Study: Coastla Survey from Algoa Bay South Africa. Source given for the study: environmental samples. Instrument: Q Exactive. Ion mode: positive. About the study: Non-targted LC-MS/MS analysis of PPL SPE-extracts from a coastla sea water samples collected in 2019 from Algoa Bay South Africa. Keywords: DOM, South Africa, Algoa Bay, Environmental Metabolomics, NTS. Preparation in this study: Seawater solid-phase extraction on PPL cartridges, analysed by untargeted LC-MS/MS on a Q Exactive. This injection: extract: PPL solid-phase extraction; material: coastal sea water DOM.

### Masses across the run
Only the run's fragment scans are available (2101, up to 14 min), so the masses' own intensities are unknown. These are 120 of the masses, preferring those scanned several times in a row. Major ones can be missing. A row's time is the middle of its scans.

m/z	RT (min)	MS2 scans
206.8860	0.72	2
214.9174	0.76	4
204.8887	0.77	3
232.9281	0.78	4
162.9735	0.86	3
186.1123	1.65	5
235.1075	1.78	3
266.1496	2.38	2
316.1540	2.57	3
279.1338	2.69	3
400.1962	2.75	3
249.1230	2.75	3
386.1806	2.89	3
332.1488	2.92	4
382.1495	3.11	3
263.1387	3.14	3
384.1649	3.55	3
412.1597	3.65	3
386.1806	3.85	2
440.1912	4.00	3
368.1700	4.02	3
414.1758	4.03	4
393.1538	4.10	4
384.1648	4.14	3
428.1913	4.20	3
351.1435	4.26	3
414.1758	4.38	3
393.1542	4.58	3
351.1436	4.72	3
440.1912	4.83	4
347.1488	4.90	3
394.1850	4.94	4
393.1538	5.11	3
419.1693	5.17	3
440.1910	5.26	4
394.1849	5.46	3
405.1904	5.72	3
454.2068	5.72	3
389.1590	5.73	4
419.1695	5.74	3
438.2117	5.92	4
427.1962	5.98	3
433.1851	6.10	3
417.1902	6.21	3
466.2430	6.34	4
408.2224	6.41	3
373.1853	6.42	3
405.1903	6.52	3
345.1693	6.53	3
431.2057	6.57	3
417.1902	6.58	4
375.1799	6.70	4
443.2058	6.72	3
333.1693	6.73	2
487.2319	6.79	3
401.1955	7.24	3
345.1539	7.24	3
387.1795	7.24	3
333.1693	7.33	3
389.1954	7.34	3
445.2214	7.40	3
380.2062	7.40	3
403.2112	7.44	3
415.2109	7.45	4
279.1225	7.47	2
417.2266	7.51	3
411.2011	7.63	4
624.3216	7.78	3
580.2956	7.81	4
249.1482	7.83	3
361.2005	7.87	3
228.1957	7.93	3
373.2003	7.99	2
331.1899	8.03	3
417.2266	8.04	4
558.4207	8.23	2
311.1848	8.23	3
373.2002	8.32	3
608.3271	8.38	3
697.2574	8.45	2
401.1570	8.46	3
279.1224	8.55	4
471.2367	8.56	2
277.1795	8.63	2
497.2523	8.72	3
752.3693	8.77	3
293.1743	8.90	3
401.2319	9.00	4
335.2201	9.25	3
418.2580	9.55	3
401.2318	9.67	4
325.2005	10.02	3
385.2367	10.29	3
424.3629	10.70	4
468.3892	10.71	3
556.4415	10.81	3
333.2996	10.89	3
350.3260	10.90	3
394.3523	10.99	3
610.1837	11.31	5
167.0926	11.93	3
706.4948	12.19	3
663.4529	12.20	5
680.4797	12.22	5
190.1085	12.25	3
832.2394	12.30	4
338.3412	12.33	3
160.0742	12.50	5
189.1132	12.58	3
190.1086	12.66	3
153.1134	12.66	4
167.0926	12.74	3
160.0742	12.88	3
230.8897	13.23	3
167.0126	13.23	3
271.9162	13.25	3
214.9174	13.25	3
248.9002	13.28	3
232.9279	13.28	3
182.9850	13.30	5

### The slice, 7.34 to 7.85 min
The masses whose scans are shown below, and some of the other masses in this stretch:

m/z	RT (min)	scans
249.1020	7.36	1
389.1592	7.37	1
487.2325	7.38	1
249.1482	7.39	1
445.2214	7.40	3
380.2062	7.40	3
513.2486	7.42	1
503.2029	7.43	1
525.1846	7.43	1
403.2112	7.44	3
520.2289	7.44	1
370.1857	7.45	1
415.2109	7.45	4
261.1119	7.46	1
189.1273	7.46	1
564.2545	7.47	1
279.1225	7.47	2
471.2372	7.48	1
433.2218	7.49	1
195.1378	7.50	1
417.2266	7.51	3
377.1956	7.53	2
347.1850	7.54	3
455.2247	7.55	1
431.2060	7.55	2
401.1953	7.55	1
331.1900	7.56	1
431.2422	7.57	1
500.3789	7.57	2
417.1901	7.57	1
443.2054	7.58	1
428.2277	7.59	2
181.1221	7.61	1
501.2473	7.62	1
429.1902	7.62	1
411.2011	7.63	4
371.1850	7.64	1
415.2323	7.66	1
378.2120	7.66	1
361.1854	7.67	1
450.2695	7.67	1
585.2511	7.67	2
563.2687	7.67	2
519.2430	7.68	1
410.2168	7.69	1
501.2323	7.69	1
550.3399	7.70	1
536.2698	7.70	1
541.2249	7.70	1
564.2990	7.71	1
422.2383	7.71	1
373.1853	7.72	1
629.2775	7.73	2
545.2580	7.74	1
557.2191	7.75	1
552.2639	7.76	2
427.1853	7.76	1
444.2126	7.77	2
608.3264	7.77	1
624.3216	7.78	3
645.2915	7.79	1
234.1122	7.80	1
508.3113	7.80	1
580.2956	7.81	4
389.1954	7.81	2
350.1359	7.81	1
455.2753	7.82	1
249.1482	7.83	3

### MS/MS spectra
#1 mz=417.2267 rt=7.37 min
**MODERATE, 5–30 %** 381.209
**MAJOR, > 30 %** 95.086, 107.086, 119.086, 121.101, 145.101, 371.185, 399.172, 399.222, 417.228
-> Ion formula C24H33O6+; adduct and structure open. Confidence 1.00.
Peak assignments:
  95.086 C7H11+
  107.086 C8H11+
  119.086 C9H11+
  121.101 C9H13+
  145.101 C11H13+
  371.185 C22H27O5+
  417.228 C24H33O6+ (precursor)

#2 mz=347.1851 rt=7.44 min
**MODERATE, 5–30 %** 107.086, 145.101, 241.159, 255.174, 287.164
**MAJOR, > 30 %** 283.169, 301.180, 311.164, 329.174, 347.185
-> Ion formula C20H27O5+; adduct and structure open. Confidence 1.00.
Peak assignments:
  107.086 C8H11+
  145.101 C11H13+
  241.159 C17H21O+
  255.174 C18H23O+
  283.169 C19H23O2+
  287.164 C18H23O3+
  301.180 C19H25O3+
  311.164 C20H23O3+
  329.174 C20H25O4+
  347.185 C20H27O5+ (precursor)

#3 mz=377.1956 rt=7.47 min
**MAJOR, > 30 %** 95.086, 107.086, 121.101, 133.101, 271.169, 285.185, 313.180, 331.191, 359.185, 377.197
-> Likely formula C21H28O6 ([M+H]+, ion C21H29O6+). Confidence 0.89.
Peak assignments:
  95.086 C7H11+
  107.086 C8H11+
  121.101 C9H13+
  133.101 C10H13+
  271.169 C18H23O2+
  285.185 C19H25O2+
  313.180 C20H25O3+
  331.191 C20H27O4+
  359.185 C21H27O5+
  377.197 C21H29O6+ (precursor)

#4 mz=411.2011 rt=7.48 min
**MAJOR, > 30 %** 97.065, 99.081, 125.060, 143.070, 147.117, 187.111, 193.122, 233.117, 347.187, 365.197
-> Best ion formula, uncertain: C21H31O8+. Confidence 0.82.
Peak assignments:
  97.065 C6H9O+
  99.081 C6H11O+
  125.060 C7H9O2+
  143.070 C7H11O3+
  147.117 C11H15+
  187.111 C13H15O+
  193.122 C12H17O2+
  233.117 C14H17O3+
  347.187 C20H27O5+
  365.197 C20H29O6+

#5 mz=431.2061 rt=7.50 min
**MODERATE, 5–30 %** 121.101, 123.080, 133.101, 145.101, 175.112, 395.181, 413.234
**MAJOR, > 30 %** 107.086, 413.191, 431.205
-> Ion formula C24H31O7+; adduct and structure open. Confidence 0.95.
Peak assignments:
  107.086 C8H11+
  121.101 C9H13+
  123.080 C8H11O+
  133.101 C10H13+
  145.101 C11H13+
  175.112 C12H15O+
  431.205 C24H31O7+ (precursor)

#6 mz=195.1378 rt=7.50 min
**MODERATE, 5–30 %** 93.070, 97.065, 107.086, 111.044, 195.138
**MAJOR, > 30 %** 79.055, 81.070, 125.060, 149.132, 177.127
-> Likely formula C12H18O2 ([M+H]+, ion C12H19O2+). Confidence 0.87.
Peak assignments:
  79.055 C6H7+
  81.070 C6H9+
  93.070 C7H9+
  97.065 C6H9O+
  107.086 C8H11+
  111.044 C6H7O2+
  125.060 C7H9O2+
  149.132 C11H17+
  177.127 C12H17O+
  195.138 C12H19O2+ (precursor)

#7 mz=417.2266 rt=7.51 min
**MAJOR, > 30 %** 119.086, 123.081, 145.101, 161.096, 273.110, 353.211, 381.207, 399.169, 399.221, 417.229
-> Likely formula C24H32O6 ([M+H]+, ion C24H33O6+). Confidence 0.84.
Peak assignments:
  119.086 C9H11+
  123.081 C8H11O+
  145.101 C11H13+
  161.096 C11H13O+
  353.211 C23H29O3+
  381.207 C24H29O4+
  417.229 C24H33O6+ (precursor)
Possible structures for C24H32O6 [M+H]+ (probability):
  Asperterpene F, C=C1CC2C3(C)CCC(=O)C(C)(C)C3C(=O)C(O)C2(C)C2C(=O)OC(C)C(=O)C12C: 0.13
  Atranone C, CC1=CCC2=C(C(C)C)CC(=O)OC2(C)CCC(C)=C2OC(=O)C3C2C1OC3(C)O: 0.04
  not listed: 0.83

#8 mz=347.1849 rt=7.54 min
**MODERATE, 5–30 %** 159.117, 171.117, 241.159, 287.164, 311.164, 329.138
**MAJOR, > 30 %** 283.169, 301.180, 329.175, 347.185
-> Ion formula C20H27O5+; adduct and structure open. Confidence 1.00.
Peak assignments:
  159.117 C12H15+
  171.117 C13H15+
  241.159 C17H21O+
  283.169 C19H23O2+
  287.164 C18H23O3+
  301.180 C19H25O3+
  311.164 C20H23O3+
  329.175 C20H25O4+
  347.185 C20H27O5+ (precursor)

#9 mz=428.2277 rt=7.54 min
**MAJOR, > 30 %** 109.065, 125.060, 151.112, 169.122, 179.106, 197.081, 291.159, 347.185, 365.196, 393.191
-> Likely formula C21H30O8 ([M+NH4]+, ion C21H34NO8+). Confidence 0.98.
Peak assignments:
  109.065 C7H9O+
  125.060 C7H9O2+
  151.112 C10H15O+
  169.122 C10H17O2+
  179.106 C11H15O2+
  197.081 C10H13O4+
  291.159 C17H23O4+
  347.185 C20H27O5+
  365.196 C20H29O6+
  393.191 C21H29O7+

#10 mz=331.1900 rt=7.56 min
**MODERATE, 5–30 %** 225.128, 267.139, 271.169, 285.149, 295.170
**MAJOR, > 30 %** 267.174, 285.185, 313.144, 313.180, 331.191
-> Ion formula C20H27O4+; adduct and structure open. Confidence 1.00.
Peak assignments:
  225.128 C16H17O+
  267.139 C18H19O2+
  285.149 C18H21O3+
  285.185 C19H25O2+
  295.170 C20H23O2+
  313.180 C20H25O3+
  331.191 C20H27O4+ (precursor)

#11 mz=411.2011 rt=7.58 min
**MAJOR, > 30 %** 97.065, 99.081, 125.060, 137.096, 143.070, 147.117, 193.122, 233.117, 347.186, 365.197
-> Comes out with scan 9, and the two masses fit one molecule, C21H30O8, as [M+NH4]+ there and [M+H]+ here. The ion is then C21H31O8+.
Peak assignments:
  97.065 C6H9O+
  99.081 C6H11O+
  125.060 C7H9O2+
  137.096 C9H13O+
  143.070 C7H11O3+
  147.117 C11H15+
  193.122 C12H17O2+
  347.186 C20H27O5+
  365.197 C20H29O6+

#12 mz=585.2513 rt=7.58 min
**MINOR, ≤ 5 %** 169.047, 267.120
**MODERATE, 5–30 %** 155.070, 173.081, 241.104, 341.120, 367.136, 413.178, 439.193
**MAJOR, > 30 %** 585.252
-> Likely formula C26H42O13 ([M+Na]+, ion C26H42NaO13+). Confidence 0.96.
Peak assignments:
  155.070 C8H11O3+
  169.047 C6H10NaO4+
  173.081 C8H13O4+
  241.104 C10H18NaO5+
  267.120 C12H20NaO5+
  341.120 C14H22NaO8+
  367.136 C16H24NaO8+
  413.178 C18H30NaO9+
  439.193 C20H32NaO9+
  585.252 C26H42NaO13+ (precursor)

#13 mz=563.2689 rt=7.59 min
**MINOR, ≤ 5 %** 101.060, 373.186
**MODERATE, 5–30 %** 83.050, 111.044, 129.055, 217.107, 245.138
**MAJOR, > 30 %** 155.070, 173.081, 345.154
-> Elutes with scan 12, and together they fit one molecule, C26H42O13, as [M+Na]+ there and [M+H]+ here. The ion is then C26H43O13+.
Peak assignments:
  83.050 C5H7O+
  101.060 C5H9O2+
  111.044 C6H7O2+
  129.055 C6H9O3+
  155.070 C8H11O3+
  173.081 C8H13O4+
  217.107 C10H17O5+
  245.138 C12H21O5+
  345.154 C16H25O8+
  373.186 C18H29O8+

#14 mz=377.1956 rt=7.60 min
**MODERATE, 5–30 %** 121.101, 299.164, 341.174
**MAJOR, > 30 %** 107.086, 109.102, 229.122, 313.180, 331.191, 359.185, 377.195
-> Likely formula C21H28O6 ([M+H]+, ion C21H29O6+). Confidence 0.89.
Peak assignments:
  107.086 C8H11+
  109.102 C8H13+
  121.101 C9H13+
  229.122 C15H17O2+
  299.164 C19H23O3+
  313.180 C20H25O3+
  331.191 C20H27O4+
  359.185 C21H27O5+
  377.195 C21H29O6+ (precursor)

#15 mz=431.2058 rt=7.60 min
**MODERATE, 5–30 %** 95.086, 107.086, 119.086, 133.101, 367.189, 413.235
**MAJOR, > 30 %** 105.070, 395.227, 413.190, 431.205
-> Best ion formula, uncertain: C24H31O7+. Confidence 0.82.
Peak assignments:
  95.086 C7H11+
  105.070 C8H9+
  107.086 C8H11+
  119.086 C9H11+
  133.101 C10H13+
  431.205 C24H31O7+ (precursor)

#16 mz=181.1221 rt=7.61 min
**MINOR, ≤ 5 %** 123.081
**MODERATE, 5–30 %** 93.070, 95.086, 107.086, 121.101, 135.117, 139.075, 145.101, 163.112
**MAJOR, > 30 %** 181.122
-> C11H16O2, seen as [M+H]+. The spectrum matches Dihydroactinidiolide, CC1(C)CCCC2(C)OC(=O)C=C12 (MSI level 2).
Peak assignments:
  93.070 C7H9+
  95.086 C7H11+
  107.086 C8H11+
  121.101 C9H13+
  123.081 C8H11O+
  135.117 C10H15+
  139.075 C8H11O2+
  145.101 C11H13+
  163.112 C11H15O+
  181.122 C11H17O2+ (precursor)

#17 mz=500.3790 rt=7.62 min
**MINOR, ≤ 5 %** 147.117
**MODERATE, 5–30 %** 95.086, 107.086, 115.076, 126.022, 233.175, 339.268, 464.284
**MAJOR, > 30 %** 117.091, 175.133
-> Likely PPG (8), CC(O)COC(C)COC(C)COC(C)COC(C)COC(C)COC(C)COC(C)CO or a close isomer (C24H50O9, [M+NH4]+). Confidence 0.81.
Peak assignments:
  95.086 C7H11+
  107.086 C8H11+
  115.076 C6H11O2+
  117.091 C6H13O2+
  147.117 C11H15+
  175.133 C9H19O3+
  233.175 C12H25O4+
Possible structures for C24H50O9 [M+NH4]+ (probability):
  PPG (8), CC(O)COC(C)COC(C)COC(C)COC(C)COC(C)COC(C)COC(C)CO: 0.21
  not listed: 0.79

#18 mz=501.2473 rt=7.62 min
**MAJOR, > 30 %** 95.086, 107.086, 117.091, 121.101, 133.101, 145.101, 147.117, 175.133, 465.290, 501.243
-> Tentative formulas, best first: C28H37O8+ 0.75. If right, neutral C28H36O8, [M+H]+. Assuming C28H37O8+: fragment formulas: 175.133 C9H19O3+, 147.117 C11H15+, 145.101 C11H13+, 133.101 C10H13+, 121.101 C9H13+, 117.091 C6H13O2+, 107.086 C8H11+, 95.086 C7H11+.

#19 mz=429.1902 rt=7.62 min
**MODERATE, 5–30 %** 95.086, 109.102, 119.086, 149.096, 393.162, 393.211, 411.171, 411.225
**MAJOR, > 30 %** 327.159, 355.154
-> By mass alone: 149.096 C10H13O+, 119.086 C9H11+, 109.102 C8H13+, 95.086 C7H11+.

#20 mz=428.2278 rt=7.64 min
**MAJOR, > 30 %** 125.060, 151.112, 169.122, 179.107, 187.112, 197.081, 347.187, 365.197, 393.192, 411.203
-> Likely formula C21H30O8 ([M+NH4]+, ion C21H34NO8+). Confidence 0.93.
Peak assignments:
  125.060 C7H9O2+
  151.112 C10H15O+
  169.122 C10H17O2+
  179.107 C11H15O2+
  187.112 C13H15O+
  197.081 C10H13O4+
  347.187 C20H27O5+
  365.197 C20H29O6+
  393.192 C21H29O7+
  411.203 C21H31O8+

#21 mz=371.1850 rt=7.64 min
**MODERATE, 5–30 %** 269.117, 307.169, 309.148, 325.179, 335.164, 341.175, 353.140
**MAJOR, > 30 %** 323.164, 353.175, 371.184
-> Ion formula C22H27O5+; adduct and structure open. Confidence 0.99.
Peak assignments:
  269.117 C17H17O3+
  307.169 C21H23O2+
  309.148 C20H21O3+
  323.164 C21H23O3+
  335.164 C22H23O3+
  341.175 C21H25O4+
  353.175 C22H25O4+
  371.184 C22H27O5+ (precursor)

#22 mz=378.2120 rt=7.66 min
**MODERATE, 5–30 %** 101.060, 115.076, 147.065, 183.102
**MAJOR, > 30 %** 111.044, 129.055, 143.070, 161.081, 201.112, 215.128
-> Likely formula C17H28O8 ([M+NH4]+, ion C17H32NO8+). Confidence 1.00.
Peak assignments:
  101.060 C5H9O2+
  111.044 C6H7O2+
  115.076 C6H11O2+
  129.055 C6H9O3+
  143.070 C7H11O3+
  147.065 C6H11O4+
  161.081 C7H13O4+
  183.102 C10H15O3+
  201.112 C10H17O4+
  215.128 C11H19O4+
Possible structures for C17H28O8 [M+NH4]+ (probability):
  COC(=O)CCCCC(=O)OCCCCOC(=O)CCCCC(=O)O (in silico): 0.07
  O=C(O)CCCCCC(=O)OCCCCOC(=O)CCCCC(=O)O (in silico): 0.04
  not listed: 0.89

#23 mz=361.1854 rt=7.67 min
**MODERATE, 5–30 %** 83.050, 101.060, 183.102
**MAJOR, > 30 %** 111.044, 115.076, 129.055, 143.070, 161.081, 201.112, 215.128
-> Appears at about the same time as scan 22, and together they fit one molecule, C17H28O8, as [M+NH4]+ there and [M+H]+ here. That would make the ion C17H29O8+.
Peak assignments:
  83.050 C5H7O+
  101.060 C5H9O2+
  111.044 C6H7O2+
  115.076 C6H11O2+
  129.055 C6H9O3+
  143.070 C7H11O3+
  161.081 C7H13O4+
  183.102 C10H15O3+
  201.112 C10H17O4+
  215.128 C11H19O4+

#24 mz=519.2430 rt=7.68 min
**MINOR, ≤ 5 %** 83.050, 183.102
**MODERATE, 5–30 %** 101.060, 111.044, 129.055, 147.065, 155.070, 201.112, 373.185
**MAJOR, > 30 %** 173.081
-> Likely formula C24H38O12 ([M+H]+, ion C24H39O12+). Confidence 0.75.
Peak assignments:
  83.050 C5H7O+
  101.060 C5H9O2+
  111.044 C6H7O2+
  129.055 C6H9O3+
  147.065 C6H11O4+
  155.070 C8H11O3+
  173.081 C8H13O4+
  201.112 C10H17O4+
  373.185 C18H29O8+

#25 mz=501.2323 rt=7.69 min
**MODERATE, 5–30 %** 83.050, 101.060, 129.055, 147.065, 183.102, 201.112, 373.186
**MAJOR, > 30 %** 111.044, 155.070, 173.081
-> Comes out with scan 24, and together they fit one molecule, C24H38O12, as [M+H]+ there and [M+H-H2O]+ here. That would make the ion C24H37O11+.
Peak assignments:
  83.050 C5H7O+
  101.060 C5H9O2+
  111.044 C6H7O2+
  129.055 C6H9O3+
  147.065 C6H11O4+
  155.070 C8H11O3+
  173.081 C8H13O4+
  183.102 C10H15O3+
  201.112 C10H17O4+
  373.186 C18H29O8+

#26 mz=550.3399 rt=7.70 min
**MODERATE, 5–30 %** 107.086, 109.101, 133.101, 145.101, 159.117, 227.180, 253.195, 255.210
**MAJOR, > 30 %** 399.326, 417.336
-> Ion formula C27H52NO8S+; adduct and structure open.

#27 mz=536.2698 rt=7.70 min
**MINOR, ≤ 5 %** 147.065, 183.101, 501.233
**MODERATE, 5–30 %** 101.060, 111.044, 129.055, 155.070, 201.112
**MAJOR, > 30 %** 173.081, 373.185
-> Appears at about the same time as scan 24, and the two masses fit one molecule, C24H38O12, as [M+H]+ there and [M+NH4]+ here. So this ion is probably C24H42NO12+.
Peak assignments:
  101.060 C5H9O2+
  111.044 C6H7O2+
  129.055 C6H9O3+
  155.070 C8H11O3+
  173.081 C8H13O4+
  201.112 C10H17O4+
  373.185 C18H29O8+
  501.233 C24H37O11+

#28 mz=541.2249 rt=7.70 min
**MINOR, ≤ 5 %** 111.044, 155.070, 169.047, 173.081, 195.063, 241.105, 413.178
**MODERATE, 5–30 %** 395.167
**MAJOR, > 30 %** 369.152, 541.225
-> Comes out with scan 24, and together they fit one molecule, C24H38O12, as [M+H]+ there and [M+Na]+ here. The ion is then C24H38NaO12+.
Peak assignments:
  155.070 C8H11O3+
  173.081 C8H13O4+
  369.152 C16H26NaO8+
  395.167 C18H28NaO8+
  541.225 C24H38NaO12+ (precursor)
Possible structures for C24H38O12 [M+Na]+ (probability):
  O=C(O)CCCCC(=O)OCCOC(=O)CCCCCCC(=O)OCCOC(=O)CCCCC(=O)O (in silico): 0.15
  not listed: 0.85

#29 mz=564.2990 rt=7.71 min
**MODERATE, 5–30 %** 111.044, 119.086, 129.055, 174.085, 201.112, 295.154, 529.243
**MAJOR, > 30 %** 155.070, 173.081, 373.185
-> By mass alone: 173.081 C8H13O4+, 129.055 C6H9O3+, 119.086 C9H11+, 111.044 C6H7O2+.

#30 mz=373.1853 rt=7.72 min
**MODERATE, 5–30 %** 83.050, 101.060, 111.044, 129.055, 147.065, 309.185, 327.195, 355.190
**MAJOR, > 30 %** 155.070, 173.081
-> Tentative formulas, best first: C18H29O8+ 0.87. If right, neutral C18H28O8, [M+H]+. Assuming C18H29O8+: fragment formulas: 173.081 C8H13O4+, 155.070 C8H11O3+, 147.065 C6H11O4+, 129.055 C6H9O3+, 111.044 C6H7O2+, 101.060 C5H9O2+, 83.050 C5H7O+.

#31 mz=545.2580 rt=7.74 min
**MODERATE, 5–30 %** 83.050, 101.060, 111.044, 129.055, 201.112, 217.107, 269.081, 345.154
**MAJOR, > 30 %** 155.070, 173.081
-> Best ion formula, uncertain: C26H41O12+. Confidence 0.60.
Peak assignments:
  83.050 C5H7O+
  101.060 C5H9O2+
  111.044 C6H7O2+
  129.055 C6H9O3+
  155.070 C8H11O3+
  173.081 C8H13O4+
  201.112 C10H17O4+
  217.107 C10H17O5+
  269.081 C16H13O4+
  345.154 C16H25O8+

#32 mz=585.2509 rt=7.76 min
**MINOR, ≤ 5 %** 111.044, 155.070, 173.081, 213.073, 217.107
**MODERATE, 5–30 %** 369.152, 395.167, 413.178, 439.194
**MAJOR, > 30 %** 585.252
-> Likely formula C26H42O13 ([M+Na]+, ion C26H42NaO13+). Confidence 0.99.
Peak assignments:
  111.044 C6H7O2+
  155.070 C8H11O3+
  173.081 C8H13O4+
  213.073 C8H14NaO5+
  217.107 C10H17O5+
  369.152 C16H26NaO8+
  395.167 C18H28NaO8+
  413.178 C18H30NaO9+
  439.194 C20H32NaO9+
  585.252 C26H42NaO13+ (precursor)

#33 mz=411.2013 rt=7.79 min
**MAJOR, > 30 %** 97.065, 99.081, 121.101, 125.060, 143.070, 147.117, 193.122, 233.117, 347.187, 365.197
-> This mass peaks at the same time as that of scan 9, and the two masses fit one molecule, C21H30O8, as [M+NH4]+ there and [M+H]+ here. The ion is then C21H31O8+.
Peak assignments:
  97.065 C6H9O+
  99.081 C6H11O+
  121.101 C9H13+
  125.060 C7H9O2+
  143.070 C7H11O3+
  147.117 C11H15+
  193.122 C12H17O2+
  233.117 C14H17O3+
  347.187 C20H27O5+
  365.197 C20H29O6+

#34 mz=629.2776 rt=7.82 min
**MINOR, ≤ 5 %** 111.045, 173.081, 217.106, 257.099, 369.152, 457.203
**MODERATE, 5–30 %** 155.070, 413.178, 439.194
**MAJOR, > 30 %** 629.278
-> Likely formula C28H46O14 ([M+Na]+, ion C28H46NaO14+). Another ion of the same compound would help confirm this. Confidence 0.83.
Peak assignments:
  111.045 C6H7O2+
  155.070 C8H11O3+
  173.081 C8H13O4+
  257.099 C10H18NaO6+
  369.152 C16H26NaO8+
  413.178 C18H30NaO9+
  439.194 C20H32NaO9+
  629.278 C28H46NaO14+ (precursor)

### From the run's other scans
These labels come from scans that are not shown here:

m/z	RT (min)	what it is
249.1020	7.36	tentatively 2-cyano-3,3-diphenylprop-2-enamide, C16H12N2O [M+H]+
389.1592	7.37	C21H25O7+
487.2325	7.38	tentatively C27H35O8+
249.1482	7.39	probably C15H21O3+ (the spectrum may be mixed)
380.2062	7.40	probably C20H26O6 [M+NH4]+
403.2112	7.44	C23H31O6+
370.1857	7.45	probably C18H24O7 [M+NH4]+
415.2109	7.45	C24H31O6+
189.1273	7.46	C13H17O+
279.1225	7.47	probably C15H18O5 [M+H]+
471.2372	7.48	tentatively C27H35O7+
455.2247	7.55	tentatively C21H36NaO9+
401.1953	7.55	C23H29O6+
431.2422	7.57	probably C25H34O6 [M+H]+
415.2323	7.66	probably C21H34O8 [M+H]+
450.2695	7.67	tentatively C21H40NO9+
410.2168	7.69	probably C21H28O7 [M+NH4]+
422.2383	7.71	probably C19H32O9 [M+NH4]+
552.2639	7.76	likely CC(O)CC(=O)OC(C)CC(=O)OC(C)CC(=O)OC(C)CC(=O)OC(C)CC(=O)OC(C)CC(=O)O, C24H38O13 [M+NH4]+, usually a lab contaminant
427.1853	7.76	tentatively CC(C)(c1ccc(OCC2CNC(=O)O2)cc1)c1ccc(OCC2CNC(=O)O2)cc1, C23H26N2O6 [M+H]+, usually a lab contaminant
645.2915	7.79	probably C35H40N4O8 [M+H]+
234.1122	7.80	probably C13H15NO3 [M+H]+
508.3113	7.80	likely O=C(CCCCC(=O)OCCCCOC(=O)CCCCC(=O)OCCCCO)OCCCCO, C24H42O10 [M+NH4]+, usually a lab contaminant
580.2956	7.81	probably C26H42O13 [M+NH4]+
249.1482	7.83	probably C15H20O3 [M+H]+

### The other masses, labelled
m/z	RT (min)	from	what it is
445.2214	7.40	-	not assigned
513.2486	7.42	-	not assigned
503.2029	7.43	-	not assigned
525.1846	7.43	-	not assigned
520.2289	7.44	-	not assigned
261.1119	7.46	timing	probably [M+H-H2O]+ of the molecule that gives 279.1225 (C15H18O5)
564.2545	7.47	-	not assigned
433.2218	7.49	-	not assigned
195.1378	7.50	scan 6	probably C12H18O2 [M+H]+
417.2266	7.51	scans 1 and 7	probably C24H32O6 [M+H]+
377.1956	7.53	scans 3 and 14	probably C21H28O6 [M+H]+
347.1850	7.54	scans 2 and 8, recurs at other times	C20H27O5+ (perhaps background, or a peak's tail)
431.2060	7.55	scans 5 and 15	C24H31O7+
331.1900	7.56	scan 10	C20H27O4+
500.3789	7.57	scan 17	likely PPG (8) or an isomer, C24H50O9 [M+NH4]+, usually a lab contaminant
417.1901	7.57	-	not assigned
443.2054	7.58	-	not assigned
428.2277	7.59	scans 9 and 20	probably C21H30O8 [M+NH4]+
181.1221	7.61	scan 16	putatively Dihydroactinidiolide, C11H16O2 [M+H]+
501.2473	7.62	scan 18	not assigned
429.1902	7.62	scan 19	not assigned
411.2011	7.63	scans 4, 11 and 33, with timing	probably [M+H]+ of the molecule that gives 428.2277 (C21H30O8)
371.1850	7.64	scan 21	C22H27O5+
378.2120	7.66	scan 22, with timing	probably [M+NH4]+ of the molecule that gives 361.1854 (C17H28O8)
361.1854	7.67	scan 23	probably C17H28O8 [M+H]+
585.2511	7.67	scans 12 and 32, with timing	probably [M+Na]+ of the molecule that gives 563.2687 (C26H42O13)
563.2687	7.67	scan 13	probably C26H42O13 [M+H]+
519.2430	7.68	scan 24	probably C24H38O12 [M+H]+
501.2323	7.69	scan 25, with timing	probably [M+H-H2O]+ of the molecule that gives 519.2430 (C24H38O12)
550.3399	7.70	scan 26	probably C27H52NO8S+
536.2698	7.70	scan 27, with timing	probably [M+NH4]+ of the molecule that gives 519.2430 (C24H38O12)
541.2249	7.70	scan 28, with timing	probably [M+Na]+ of the molecule that gives 519.2430 (C24H38O12)
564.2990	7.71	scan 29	not assigned
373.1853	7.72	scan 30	not assigned
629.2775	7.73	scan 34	probably C28H46O14 [M+Na]+
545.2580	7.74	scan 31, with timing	probably [M+H-H2O]+ of the molecule that gives 563.2687 (C26H42O13)
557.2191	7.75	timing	probably [M+Na]+ of the molecule that gives 552.2639 (C24H38O13), usually a lab contaminant
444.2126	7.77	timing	probably [M+NH4]+ of the molecule that gives 427.1853 (C23H26N2O6), usually a lab contaminant
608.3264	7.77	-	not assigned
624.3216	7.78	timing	probably [M+NH4]+ of the molecule that gives 629.2775 (C28H46O14)
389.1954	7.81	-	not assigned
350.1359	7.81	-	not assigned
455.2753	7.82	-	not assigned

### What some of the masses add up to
- At 7.47 min, 2 masses probably come from one molecule, C15H18O5: 279.1225 [M+H]+ and 261.1119 [M+H-H2O]+.
- At 7.59 min, 2 masses probably come from one molecule, C21H30O8: 428.2277 [M+NH4]+ and 411.2011 [M+H]+.
- At 7.67 min, 2 masses probably come from one molecule, C17H28O8: 361.1854 [M+H]+ and 378.2120 [M+NH4]+.
- At 7.67 min, 3 masses probably come from one molecule, C26H42O13: 563.2687 [M+H]+, 585.2511 [M+Na]+ and 545.2580 [M+H-H2O]+.
- At 7.68 min, 4 masses probably come from one molecule, C24H38O12: 519.2430 [M+H]+, 541.2249 [M+Na]+, 536.2698 [M+NH4]+ and 501.2323 [M+H-H2O]+.
- At 7.73 min, 2 masses probably come from one molecule, C28H46O14: 629.2775 [M+Na]+ and 624.3216 [M+NH4]+.
- At 7.76 min, 2 masses probably come from one molecule, likely CC(O)CC(=O)OC(C)CC(=O)OC(C)CC(=O)OC(C)CC(=O)OC(C)CC(=O)OC(C)CC(=O)O (C24H38O13), usually a lab contaminant: 552.2639 [M+NH4]+ and 557.2191 [M+Na]+.
- At 7.76 min, 2 masses probably come from one molecule, tentatively CC(C)(c1ccc(OCC2CNC(=O)O2)cc1)c1ccc(OCC2CNC(=O)O2)cc1 (C23H26N2O6), usually a lab contaminant: 427.1853 [M+H]+ and 444.2126 [M+NH4]+.